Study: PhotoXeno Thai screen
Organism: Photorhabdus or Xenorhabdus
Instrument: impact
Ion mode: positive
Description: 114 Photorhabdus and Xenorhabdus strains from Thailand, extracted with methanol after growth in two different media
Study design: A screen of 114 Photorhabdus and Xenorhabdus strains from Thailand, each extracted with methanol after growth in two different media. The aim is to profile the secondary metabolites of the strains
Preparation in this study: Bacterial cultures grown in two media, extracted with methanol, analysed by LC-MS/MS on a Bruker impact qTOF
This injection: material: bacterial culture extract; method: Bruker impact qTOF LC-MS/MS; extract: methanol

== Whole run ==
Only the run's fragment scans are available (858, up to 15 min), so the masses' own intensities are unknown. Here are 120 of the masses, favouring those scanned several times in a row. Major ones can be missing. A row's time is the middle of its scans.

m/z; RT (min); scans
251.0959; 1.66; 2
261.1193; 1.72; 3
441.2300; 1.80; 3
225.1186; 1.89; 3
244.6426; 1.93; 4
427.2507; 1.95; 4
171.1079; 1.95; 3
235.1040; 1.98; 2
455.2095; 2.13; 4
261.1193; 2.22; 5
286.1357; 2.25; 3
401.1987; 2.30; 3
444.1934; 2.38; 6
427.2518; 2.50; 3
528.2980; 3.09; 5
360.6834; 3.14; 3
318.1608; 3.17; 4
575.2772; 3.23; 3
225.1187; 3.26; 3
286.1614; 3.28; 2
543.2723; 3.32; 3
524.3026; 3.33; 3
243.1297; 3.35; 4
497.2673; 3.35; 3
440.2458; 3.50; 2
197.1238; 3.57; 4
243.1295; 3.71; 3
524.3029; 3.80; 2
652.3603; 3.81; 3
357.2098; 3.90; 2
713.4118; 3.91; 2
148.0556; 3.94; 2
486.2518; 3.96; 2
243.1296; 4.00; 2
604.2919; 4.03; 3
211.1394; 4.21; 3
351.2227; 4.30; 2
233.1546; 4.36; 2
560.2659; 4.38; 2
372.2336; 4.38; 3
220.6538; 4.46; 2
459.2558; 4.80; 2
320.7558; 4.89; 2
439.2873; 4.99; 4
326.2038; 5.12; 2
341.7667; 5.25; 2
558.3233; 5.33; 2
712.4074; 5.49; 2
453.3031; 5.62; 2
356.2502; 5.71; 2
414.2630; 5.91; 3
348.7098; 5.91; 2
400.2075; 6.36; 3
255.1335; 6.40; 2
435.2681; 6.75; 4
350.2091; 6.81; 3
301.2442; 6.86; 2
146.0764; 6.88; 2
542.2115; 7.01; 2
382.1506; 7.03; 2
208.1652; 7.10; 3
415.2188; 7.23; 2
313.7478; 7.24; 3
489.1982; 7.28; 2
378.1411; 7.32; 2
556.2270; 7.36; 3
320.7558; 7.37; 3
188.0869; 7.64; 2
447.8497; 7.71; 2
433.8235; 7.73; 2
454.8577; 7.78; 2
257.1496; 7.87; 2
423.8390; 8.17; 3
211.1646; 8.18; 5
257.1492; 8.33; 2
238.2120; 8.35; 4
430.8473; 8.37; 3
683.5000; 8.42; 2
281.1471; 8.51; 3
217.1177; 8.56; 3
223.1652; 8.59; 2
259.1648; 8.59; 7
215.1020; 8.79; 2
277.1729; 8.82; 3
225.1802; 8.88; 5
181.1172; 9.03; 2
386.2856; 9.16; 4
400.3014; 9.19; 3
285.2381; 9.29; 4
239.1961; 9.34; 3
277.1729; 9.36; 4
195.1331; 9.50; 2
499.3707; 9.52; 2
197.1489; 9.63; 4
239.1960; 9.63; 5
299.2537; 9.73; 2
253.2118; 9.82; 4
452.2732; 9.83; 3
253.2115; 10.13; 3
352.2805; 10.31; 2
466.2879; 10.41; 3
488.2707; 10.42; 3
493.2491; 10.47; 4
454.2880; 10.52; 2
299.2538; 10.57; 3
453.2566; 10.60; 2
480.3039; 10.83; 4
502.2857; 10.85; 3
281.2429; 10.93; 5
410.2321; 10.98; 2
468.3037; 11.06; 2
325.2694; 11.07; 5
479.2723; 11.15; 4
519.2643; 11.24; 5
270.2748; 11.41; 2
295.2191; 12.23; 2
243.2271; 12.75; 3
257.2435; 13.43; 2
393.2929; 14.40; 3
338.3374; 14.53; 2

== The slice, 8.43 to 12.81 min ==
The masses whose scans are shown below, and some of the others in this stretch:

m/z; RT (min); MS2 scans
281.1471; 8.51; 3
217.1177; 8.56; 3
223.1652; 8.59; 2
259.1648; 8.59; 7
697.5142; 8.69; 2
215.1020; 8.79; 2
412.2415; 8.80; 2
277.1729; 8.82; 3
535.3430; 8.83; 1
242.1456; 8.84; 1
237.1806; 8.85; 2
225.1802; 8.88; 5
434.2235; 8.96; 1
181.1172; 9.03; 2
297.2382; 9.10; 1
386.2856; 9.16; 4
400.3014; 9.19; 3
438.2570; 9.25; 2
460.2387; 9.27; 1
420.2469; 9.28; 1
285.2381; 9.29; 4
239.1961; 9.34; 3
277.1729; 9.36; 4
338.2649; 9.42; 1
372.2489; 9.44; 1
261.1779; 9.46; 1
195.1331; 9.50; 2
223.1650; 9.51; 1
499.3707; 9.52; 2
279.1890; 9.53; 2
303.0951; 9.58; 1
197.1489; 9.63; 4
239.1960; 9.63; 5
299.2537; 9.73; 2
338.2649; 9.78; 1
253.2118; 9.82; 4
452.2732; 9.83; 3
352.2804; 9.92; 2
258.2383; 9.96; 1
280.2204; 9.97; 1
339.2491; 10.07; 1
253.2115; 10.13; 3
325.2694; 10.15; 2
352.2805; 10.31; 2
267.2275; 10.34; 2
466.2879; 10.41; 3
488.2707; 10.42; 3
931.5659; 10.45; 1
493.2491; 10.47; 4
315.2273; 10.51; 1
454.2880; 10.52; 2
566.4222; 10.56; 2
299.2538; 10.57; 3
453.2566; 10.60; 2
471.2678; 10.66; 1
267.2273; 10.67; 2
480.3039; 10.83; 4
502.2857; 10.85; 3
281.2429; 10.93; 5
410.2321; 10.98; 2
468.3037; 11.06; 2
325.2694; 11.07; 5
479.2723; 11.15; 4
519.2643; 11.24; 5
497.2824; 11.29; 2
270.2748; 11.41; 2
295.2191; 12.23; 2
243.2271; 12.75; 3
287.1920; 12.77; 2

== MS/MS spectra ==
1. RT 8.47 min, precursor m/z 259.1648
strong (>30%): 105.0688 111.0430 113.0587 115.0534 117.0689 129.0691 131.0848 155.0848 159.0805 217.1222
Ion formula probably C17H23O2+. The call may need more than this one scan.
Fragment ions:
  m/z 217.1222 C14H17O2+
  m/z 159.0805 C11H11O+
  m/z 155.0848 C12H11+
  m/z 131.0848 C10H11+
  m/z 129.0691 C10H9+
  m/z 117.0689 C9H9+
  m/z 115.0534 C9H7+
  m/z 113.0587 C6H9O2+
  m/z 111.0430 C6H7O2+
  m/z 105.0688 C8H9+

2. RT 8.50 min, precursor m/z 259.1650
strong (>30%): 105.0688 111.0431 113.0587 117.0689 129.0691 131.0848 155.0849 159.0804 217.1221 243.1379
Ion formula probably C17H23O2+. The call may need more than this one scan.
Fragment ions:
  m/z 243.1379 C16H19O2+
  m/z 217.1221 C14H17O2+
  m/z 159.0804 C11H11O+
  m/z 155.0849 C12H11+
  m/z 131.0848 C10H11+
  m/z 129.0691 C10H9+
  m/z 117.0689 C9H9+
  m/z 113.0587 C6H9O2+
  m/z 111.0431 C6H7O2+
  m/z 105.0688 C8H9+

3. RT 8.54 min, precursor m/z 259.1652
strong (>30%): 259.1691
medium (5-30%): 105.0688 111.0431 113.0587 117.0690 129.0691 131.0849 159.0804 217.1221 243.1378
Ion formula probably C17H23O2+. The call may need more than this one scan.
Fragment ions:
  m/z 259.1691 C17H23O2+ (precursor)
  m/z 243.1378 C16H19O2+
  m/z 217.1221 C14H17O2+
  m/z 159.0804 C11H11O+
  m/z 131.0849 C10H11+
  m/z 129.0691 C10H9+
  m/z 117.0690 C9H9+
  m/z 113.0587 C6H9O2+
  m/z 111.0431 C6H7O2+
  m/z 105.0688 C8H9+

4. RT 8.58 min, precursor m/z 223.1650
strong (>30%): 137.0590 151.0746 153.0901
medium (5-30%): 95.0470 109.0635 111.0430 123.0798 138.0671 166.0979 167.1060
C14H23O2+; most likely C14H22O2 as [M+H]+. No structure assigned.
Fragment ions:
  m/z 167.1060 C10H15O2+
  m/z 153.0901 C9H13O2+
  m/z 151.0746 C9H11O2+
  m/z 137.0590 C8H9O2+
  m/z 123.0798 C8H11O+
  m/z 111.0430 C6H7O2+
  m/z 109.0635 C7H9O+
  m/z 95.0470 C6H7O+

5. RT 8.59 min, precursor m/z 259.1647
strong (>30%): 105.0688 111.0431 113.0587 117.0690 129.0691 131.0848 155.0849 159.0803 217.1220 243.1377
Ion formula probably C17H23O2+. The call may need more than this one scan.
Fragment ions:
  m/z 243.1377 C16H19O2+
  m/z 217.1220 C14H17O2+
  m/z 159.0803 C11H11O+
  m/z 155.0849 C12H11+
  m/z 131.0848 C10H11+
  m/z 129.0691 C10H9+
  m/z 117.0690 C9H9+
  m/z 113.0587 C6H9O2+
  m/z 111.0431 C6H7O2+
  m/z 105.0688 C8H9+

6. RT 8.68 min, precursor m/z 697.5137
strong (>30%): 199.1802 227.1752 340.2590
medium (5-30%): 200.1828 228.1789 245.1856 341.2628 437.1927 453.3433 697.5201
C36H69N6O7+; most likely C36H68N6O7 as [M+H]+. No structure assigned. Likely class: Carboxylic acids and derivatives.
Candidates for C36H68N6O7 [M+H]+, with the chance of each:
  CC(C)CC(N)C(=O)NC(CC(C)C)C(=O)NC(CC(C)C)C(=O)NC(CC(C)C)C(=O)NC(CC(C)C)C(=O)NC(CC(C)C)C(=O)O 0.33
  something else 0.67
Fragment ions:
  m/z 697.5201 C36H69N6O7+ (precursor)
  m/z 453.3433 C24H45N4O4+
  m/z 245.1856 C12H25N2O3+
  m/z 227.1752 C12H23N2O2+
  m/z 199.1802 C11H23N2O+

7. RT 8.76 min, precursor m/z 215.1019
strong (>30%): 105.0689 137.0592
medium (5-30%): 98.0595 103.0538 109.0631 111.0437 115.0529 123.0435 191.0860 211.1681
Formula candidates: C9H15N2O4+, score 0.22.

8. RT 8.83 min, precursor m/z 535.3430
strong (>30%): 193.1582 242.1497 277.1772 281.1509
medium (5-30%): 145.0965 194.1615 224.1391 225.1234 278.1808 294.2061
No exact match. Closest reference: *N=C(C(=O)NC1CC(O)CCNC(=O)C=CC(C)NC1=O)C(C)O with * = one 12:1 acyl chain ([M+H]+ 521.3334), shifted by +14.0157 (+CH2). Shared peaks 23, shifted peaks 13. That gives C28H46N4O6 ([M+H]+). Suggests one more CH2 (methylated form or homolog). The scaffold is a hypothesis.
Fragment ions:
  m/z 225.1234 C11H17N2O3+
  m/z 224.1391 C11H18N3O2+
  m/z 193.1582 C13H21O+
  m/z 145.0965 C6H13N2O2+

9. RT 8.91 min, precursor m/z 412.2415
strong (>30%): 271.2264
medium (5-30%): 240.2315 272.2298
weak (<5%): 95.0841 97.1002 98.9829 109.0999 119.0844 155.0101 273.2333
lysophosphatidylethanolamine; LPE 13:0; C18H38NO7P; [M+H]+.
Fragment ions:
  m/z 271.2264 C16H31O3+
  m/z 240.2315 C15H30NO+
  m/z 95.0841 C7H11+

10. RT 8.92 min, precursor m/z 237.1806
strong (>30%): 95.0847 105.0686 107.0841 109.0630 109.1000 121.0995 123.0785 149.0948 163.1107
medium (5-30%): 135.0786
Formula candidates: C15H25O2+, score 0.34.

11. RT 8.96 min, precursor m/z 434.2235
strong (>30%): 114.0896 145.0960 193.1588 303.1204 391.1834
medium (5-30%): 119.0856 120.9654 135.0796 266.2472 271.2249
Ion formula C18H38NNaO7P+; adduct and structure open. Likely class: Glycerophospholipids. A better scan would help confirm this.
Fragment ions:
  m/z 391.1834 C16H33NaO7P+
  m/z 271.2249 C16H31O3+
  m/z 266.2472 C17H32NO+
  m/z 193.1588 C13H21O+
  m/z 135.0796 C9H11O+
  m/z 119.0856 C9H11+
  m/z 114.0896 C6H12NO+

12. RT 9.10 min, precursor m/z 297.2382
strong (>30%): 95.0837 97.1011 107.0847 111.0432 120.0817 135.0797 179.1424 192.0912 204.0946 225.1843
By mass alone: 97.1011 C7H13+.

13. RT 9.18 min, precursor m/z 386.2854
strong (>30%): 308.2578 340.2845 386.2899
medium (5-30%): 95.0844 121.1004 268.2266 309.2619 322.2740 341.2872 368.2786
C21H40NO5+; most likely C21H39NO5 as [M+H]+. No structure assigned.
Fragment ions:
  m/z 386.2899 C21H40NO5+ (precursor)
  m/z 368.2786 C21H38NO4+
  m/z 340.2845 C20H38NO3+
  m/z 322.2740 C20H36NO2+
  m/z 308.2578 C19H34NO2+
  m/z 268.2266 C16H30NO2+
  m/z 121.1004 C9H13+
  m/z 95.0844 C7H11+

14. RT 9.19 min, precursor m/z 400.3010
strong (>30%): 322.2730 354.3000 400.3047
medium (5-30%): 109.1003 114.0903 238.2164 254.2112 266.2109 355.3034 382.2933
C22H42NO5+; most likely C22H41NO5 as [M+H]+. No structure assigned. Likely class: Carboxylic acids and derivatives.
Fragment ions:
  m/z 400.3047 C22H42NO5+ (precursor)
  m/z 382.2933 C22H40NO4+
  m/z 354.3000 C21H40NO3+
  m/z 322.2730 C20H36NO2+
  m/z 266.2109 C16H28NO2+
  m/z 254.2112 C15H28NO2+
  m/z 238.2164 C15H28NO+
  m/z 114.0903 C6H12NO+
  m/z 109.1003 C8H13+

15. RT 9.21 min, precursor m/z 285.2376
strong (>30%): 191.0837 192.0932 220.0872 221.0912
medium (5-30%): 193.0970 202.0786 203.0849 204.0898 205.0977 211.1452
Ion formula C17H33O3+; adduct and structure open. Possibly formed in the source. Some main peaks are unassigned, so the spectrum may be mixed.

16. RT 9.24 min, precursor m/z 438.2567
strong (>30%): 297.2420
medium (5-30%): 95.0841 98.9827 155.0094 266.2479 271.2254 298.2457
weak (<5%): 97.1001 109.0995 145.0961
Appears at about the same time as scan 14, and together they fit one molecule, C22H41NO5, as [M+H]+ there and [M+K]+ here. Going by this scan only: LPE 15:1, C20H40NO7P, [M+H]+; lysophosphatidylethanolamine by its class-specific fragments.
Fragment ions:
  m/z 297.2420 C18H33O3+
  m/z 271.2254 C16H31O3+
  m/z 266.2479 C17H32NO+
  m/z 155.0094 C3H8O5P+
  m/z 109.0995 C8H13+
  m/z 98.9827 H4O4P+
  m/z 97.1001 C7H13+
  m/z 95.0841 C7H11+

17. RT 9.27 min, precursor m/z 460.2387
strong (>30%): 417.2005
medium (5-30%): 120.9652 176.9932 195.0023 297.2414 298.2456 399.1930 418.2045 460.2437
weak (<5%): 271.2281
Appears at about the same time as scan 16, and together they fit one molecule, C20H40NO7P, as [M+H]+ there and [M+Na]+ here. That would make the ion C20H40NNaO7P+.
Fragment ions:
  m/z 460.2437 C20H40NNaO7P+ (precursor)
  m/z 417.2005 C18H35NaO7P+
  m/z 399.1930 C18H33NaO6P+

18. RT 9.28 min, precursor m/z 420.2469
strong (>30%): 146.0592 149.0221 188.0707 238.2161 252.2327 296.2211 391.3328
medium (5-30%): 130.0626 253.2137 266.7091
A weak lead: LPE 15:1, C20H40NO7P, [M+H-H2O]+. Another ion of the same compound would help confirm this.
Fragment ions:
  m/z 296.2211 C17H30NO3+
  m/z 253.2137 C16H29O2+
  m/z 252.2327 C16H30NO+
  m/z 238.2161 C15H28NO+
  m/z 188.0707 C11H10NO2+
  m/z 149.0221 C8H5O3+
  m/z 146.0592 C9H8NO+
  m/z 130.0626 C9H8N+

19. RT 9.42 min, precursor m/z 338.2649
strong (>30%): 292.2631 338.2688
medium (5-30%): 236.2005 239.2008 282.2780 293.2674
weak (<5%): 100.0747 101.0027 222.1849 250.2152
Formula candidates: C20H36NO3+, score 0.88. Top candidate: [M+H]+ of C20H35NO3. Under C20H36NO3+: assigned ions: 292.2631 C19H34NO+, 282.2780 C18H36NO+, 250.2152 C16H28NO+, 239.2008 C15H27O2+, 236.2005 C15H26NO+, 222.1849 C14H24NO+, 100.0747 C5H10NO+.

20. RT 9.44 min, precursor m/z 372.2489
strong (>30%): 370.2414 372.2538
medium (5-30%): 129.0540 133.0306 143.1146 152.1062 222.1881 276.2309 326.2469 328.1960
Mass differences fit CH2O2 to 326.2469.

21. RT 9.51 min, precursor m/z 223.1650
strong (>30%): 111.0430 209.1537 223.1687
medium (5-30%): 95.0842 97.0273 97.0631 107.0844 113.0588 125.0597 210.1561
Ion formula probably C14H23O2+.
Fragment ions:
  m/z 223.1687 C14H23O2+ (precursor)
  m/z 209.1537 C13H21O2+
  m/z 125.0597 C7H9O2+
  m/z 113.0588 C6H9O2+
  m/z 111.0430 C6H7O2+
  m/z 107.0844 C8H11+
  m/z 97.0631 C6H9O+
  m/z 97.0273 C5H5O2+
  m/z 95.0842 C7H11+

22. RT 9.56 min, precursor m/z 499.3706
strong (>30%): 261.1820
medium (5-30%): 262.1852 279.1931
Formula candidates: C27H51N2O6+, score 0.26.

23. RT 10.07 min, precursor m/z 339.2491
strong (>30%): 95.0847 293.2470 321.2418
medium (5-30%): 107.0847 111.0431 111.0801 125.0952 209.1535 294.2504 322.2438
C20H35O4+; most likely C20H34O4 as [M+H]+. No structure assigned.
Fragment ions:
  m/z 321.2418 C20H33O3+
  m/z 293.2470 C19H33O2+
  m/z 209.1535 C13H21O2+
  m/z 125.0952 C8H13O+
  m/z 111.0801 C7H11O+
  m/z 111.0431 C6H7O2+
  m/z 107.0847 C8H11+
  m/z 95.0847 C7H11+

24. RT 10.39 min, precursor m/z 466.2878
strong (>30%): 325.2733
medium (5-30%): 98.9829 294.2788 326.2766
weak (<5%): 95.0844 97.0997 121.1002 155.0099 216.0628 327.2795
LPE 17:1, C22H44NO7P, [M+H]+; lysophosphatidylethanolamine by its class-specific fragments.
Fragment ions:
  m/z 325.2733 C20H37O3+
  m/z 294.2788 C19H36NO+
  m/z 155.0099 C3H8O5P+
  m/z 98.9829 H4O4P+
  m/z 95.0844 C7H11+

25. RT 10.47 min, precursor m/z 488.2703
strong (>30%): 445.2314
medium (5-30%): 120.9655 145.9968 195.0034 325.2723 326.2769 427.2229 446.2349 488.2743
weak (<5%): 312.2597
Comes out with scan 24, and the two masses fit one molecule, C22H44NO7P, as [M+H]+ there and [M+Na]+ here. So this ion is probably C22H44NNaO7P+.
Fragment ions:
  m/z 488.2743 C22H44NNaO7P+ (precursor)
  m/z 445.2314 C20H39NaO7P+
  m/z 427.2229 C20H37NaO6P+
  m/z 145.9968 C2H6NNaO3P+

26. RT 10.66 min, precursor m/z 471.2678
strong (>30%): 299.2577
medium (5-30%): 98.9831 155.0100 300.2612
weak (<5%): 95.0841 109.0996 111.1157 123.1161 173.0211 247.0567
Lipid LPG 15:0 (C21H43O9P, [M+H]+); chains and positions are not fixed.
Fragment ions:
  m/z 299.2577 C18H35O3+
  m/z 98.9831 H4O4P+
  m/z 95.0841 C7H11+

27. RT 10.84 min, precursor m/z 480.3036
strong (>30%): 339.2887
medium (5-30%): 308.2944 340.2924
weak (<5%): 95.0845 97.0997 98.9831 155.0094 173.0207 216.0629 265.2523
Lipid: LPE 18:1 (C23H46NO7P, [M+H]+).
Fragment ions:
  m/z 339.2887 C21H39O3+
  m/z 308.2944 C20H38NO+
  m/z 155.0094 C3H8O5P+
  m/z 98.9831 H4O4P+
  m/z 95.0845 C7H11+

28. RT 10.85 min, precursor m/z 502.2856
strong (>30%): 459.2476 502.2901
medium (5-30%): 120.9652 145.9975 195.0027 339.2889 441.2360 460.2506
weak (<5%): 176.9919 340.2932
Comes out with scan 27, and the two masses fit one molecule, C23H46NO7P, as [M+H]+ there and [M+Na]+ here. LPE 18:1, C23H46NO7P, [M+Na]+ (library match). The chain is known only by its carbons and double bonds. Belongs to lysophosphatidylethanolamine.
Fragment ions:
  m/z 502.2901 C23H46NNaO7P+ (precursor)
  m/z 459.2476 C21H41NaO7P+
  m/z 441.2360 C21H39NaO6P+

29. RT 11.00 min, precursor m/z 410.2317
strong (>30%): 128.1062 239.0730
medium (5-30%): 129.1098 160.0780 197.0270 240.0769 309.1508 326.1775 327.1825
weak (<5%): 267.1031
Formula candidates: C22H36NO4S+, score 0.39.

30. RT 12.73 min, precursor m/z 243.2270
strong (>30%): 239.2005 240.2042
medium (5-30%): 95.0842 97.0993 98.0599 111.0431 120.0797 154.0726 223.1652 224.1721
Unassigned.

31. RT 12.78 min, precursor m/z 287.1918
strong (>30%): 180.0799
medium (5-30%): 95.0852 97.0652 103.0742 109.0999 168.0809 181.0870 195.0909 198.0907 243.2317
Unknown.

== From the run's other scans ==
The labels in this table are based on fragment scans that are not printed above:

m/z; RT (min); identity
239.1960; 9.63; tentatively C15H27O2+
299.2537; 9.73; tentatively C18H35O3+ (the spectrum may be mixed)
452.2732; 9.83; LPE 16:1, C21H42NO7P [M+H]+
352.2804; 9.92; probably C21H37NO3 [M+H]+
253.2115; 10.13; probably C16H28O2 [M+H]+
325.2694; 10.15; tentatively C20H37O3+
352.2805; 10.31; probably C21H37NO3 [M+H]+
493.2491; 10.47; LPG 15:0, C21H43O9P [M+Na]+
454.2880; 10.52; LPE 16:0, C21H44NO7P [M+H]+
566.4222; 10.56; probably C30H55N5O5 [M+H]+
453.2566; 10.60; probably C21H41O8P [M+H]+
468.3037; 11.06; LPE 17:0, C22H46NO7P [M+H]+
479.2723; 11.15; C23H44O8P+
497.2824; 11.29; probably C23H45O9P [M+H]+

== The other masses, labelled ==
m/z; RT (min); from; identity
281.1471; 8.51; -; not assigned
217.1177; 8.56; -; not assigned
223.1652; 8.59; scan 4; probably C14H22O2 [M+H]+
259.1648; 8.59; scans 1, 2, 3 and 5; tentatively C17H23O2+
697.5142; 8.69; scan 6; probably C36H68N6O7 [M+H]+
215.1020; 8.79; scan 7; not assigned
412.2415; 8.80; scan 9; LPE 13:0, C18H38NO7P [M+H]+
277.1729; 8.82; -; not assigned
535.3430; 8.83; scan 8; probably C28H46N4O6 [M+H]+
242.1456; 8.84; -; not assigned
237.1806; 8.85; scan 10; not assigned
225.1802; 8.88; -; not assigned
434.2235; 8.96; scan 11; probably C18H38NNaO7P+
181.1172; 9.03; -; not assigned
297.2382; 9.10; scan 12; not assigned
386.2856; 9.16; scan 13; probably C21H39NO5 [M+H]+
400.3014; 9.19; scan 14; probably C22H41NO5 [M+H]+
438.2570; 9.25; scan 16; LPE 15:1, C20H40NO7P [M+H]+
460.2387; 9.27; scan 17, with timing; probably [M+Na]+ of the molecule that gives 438.2570 (LPE 15:1)
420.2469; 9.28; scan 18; tentatively LPE 15:1, C20H40NO7P [M+H-H2O]+
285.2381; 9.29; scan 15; probably C17H33O3+ (the spectrum may be mixed)
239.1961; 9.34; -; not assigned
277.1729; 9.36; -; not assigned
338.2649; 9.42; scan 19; not assigned
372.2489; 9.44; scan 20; not assigned
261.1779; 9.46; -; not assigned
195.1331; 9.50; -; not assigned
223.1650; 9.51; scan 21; tentatively C14H23O2+
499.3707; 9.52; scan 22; not assigned
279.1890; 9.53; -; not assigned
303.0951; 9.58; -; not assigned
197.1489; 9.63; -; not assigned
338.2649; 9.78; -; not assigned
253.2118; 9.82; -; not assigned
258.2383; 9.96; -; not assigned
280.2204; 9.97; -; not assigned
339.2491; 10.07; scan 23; probably C20H34O4 [M+H]+
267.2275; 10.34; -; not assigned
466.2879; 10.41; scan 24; LPE 17:1, C22H44NO7P [M+H]+
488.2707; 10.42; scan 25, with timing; probably [M+Na]+ of the molecule that gives 466.2879 (LPE 17:1)
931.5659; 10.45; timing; probably [2M+H]+ of the molecule that gives 466.2879 (LPE 17:1)
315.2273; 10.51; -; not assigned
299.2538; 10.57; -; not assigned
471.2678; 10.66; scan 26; LPG 15:0, C21H43O9P [M+H]+
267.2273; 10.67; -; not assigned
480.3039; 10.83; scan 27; LPE 18:1, C23H46NO7P [M+H]+
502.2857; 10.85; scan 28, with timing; probably [M+Na]+ of the molecule that gives 480.3039 (LPE 18:1)
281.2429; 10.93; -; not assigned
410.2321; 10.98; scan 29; not assigned
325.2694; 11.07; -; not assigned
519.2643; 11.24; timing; probably [M+Na]+ of the molecule that gives 497.2824 (C23H45O9P)
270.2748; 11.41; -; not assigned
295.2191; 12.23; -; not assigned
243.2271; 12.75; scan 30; not assigned
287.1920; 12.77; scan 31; not assigned

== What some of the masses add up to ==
- At 9.25 min, 2 masses probably come from one molecule, LPE 15:1 (C20H40NO7P): 438.2570 [M+H]+ and 460.2387 [M+Na]+.
- At 10.41 min, 3 masses probably come from one molecule, LPE 17:1 (C22H44NO7P): 466.2879 [M+H]+, 488.2707 [M+Na]+ and 931.5659 [2M+H]+.
- At 10.83 min, 2 masses probably come from one molecule, LPE 18:1 (C23H46NO7P): 480.3039 [M+H]+ and 502.2857 [M+Na]+.
- At 11.29 min, 2 masses probably come from one molecule, C23H45O9P: 497.2824 [M+H]+ and 519.2643 [M+Na]+.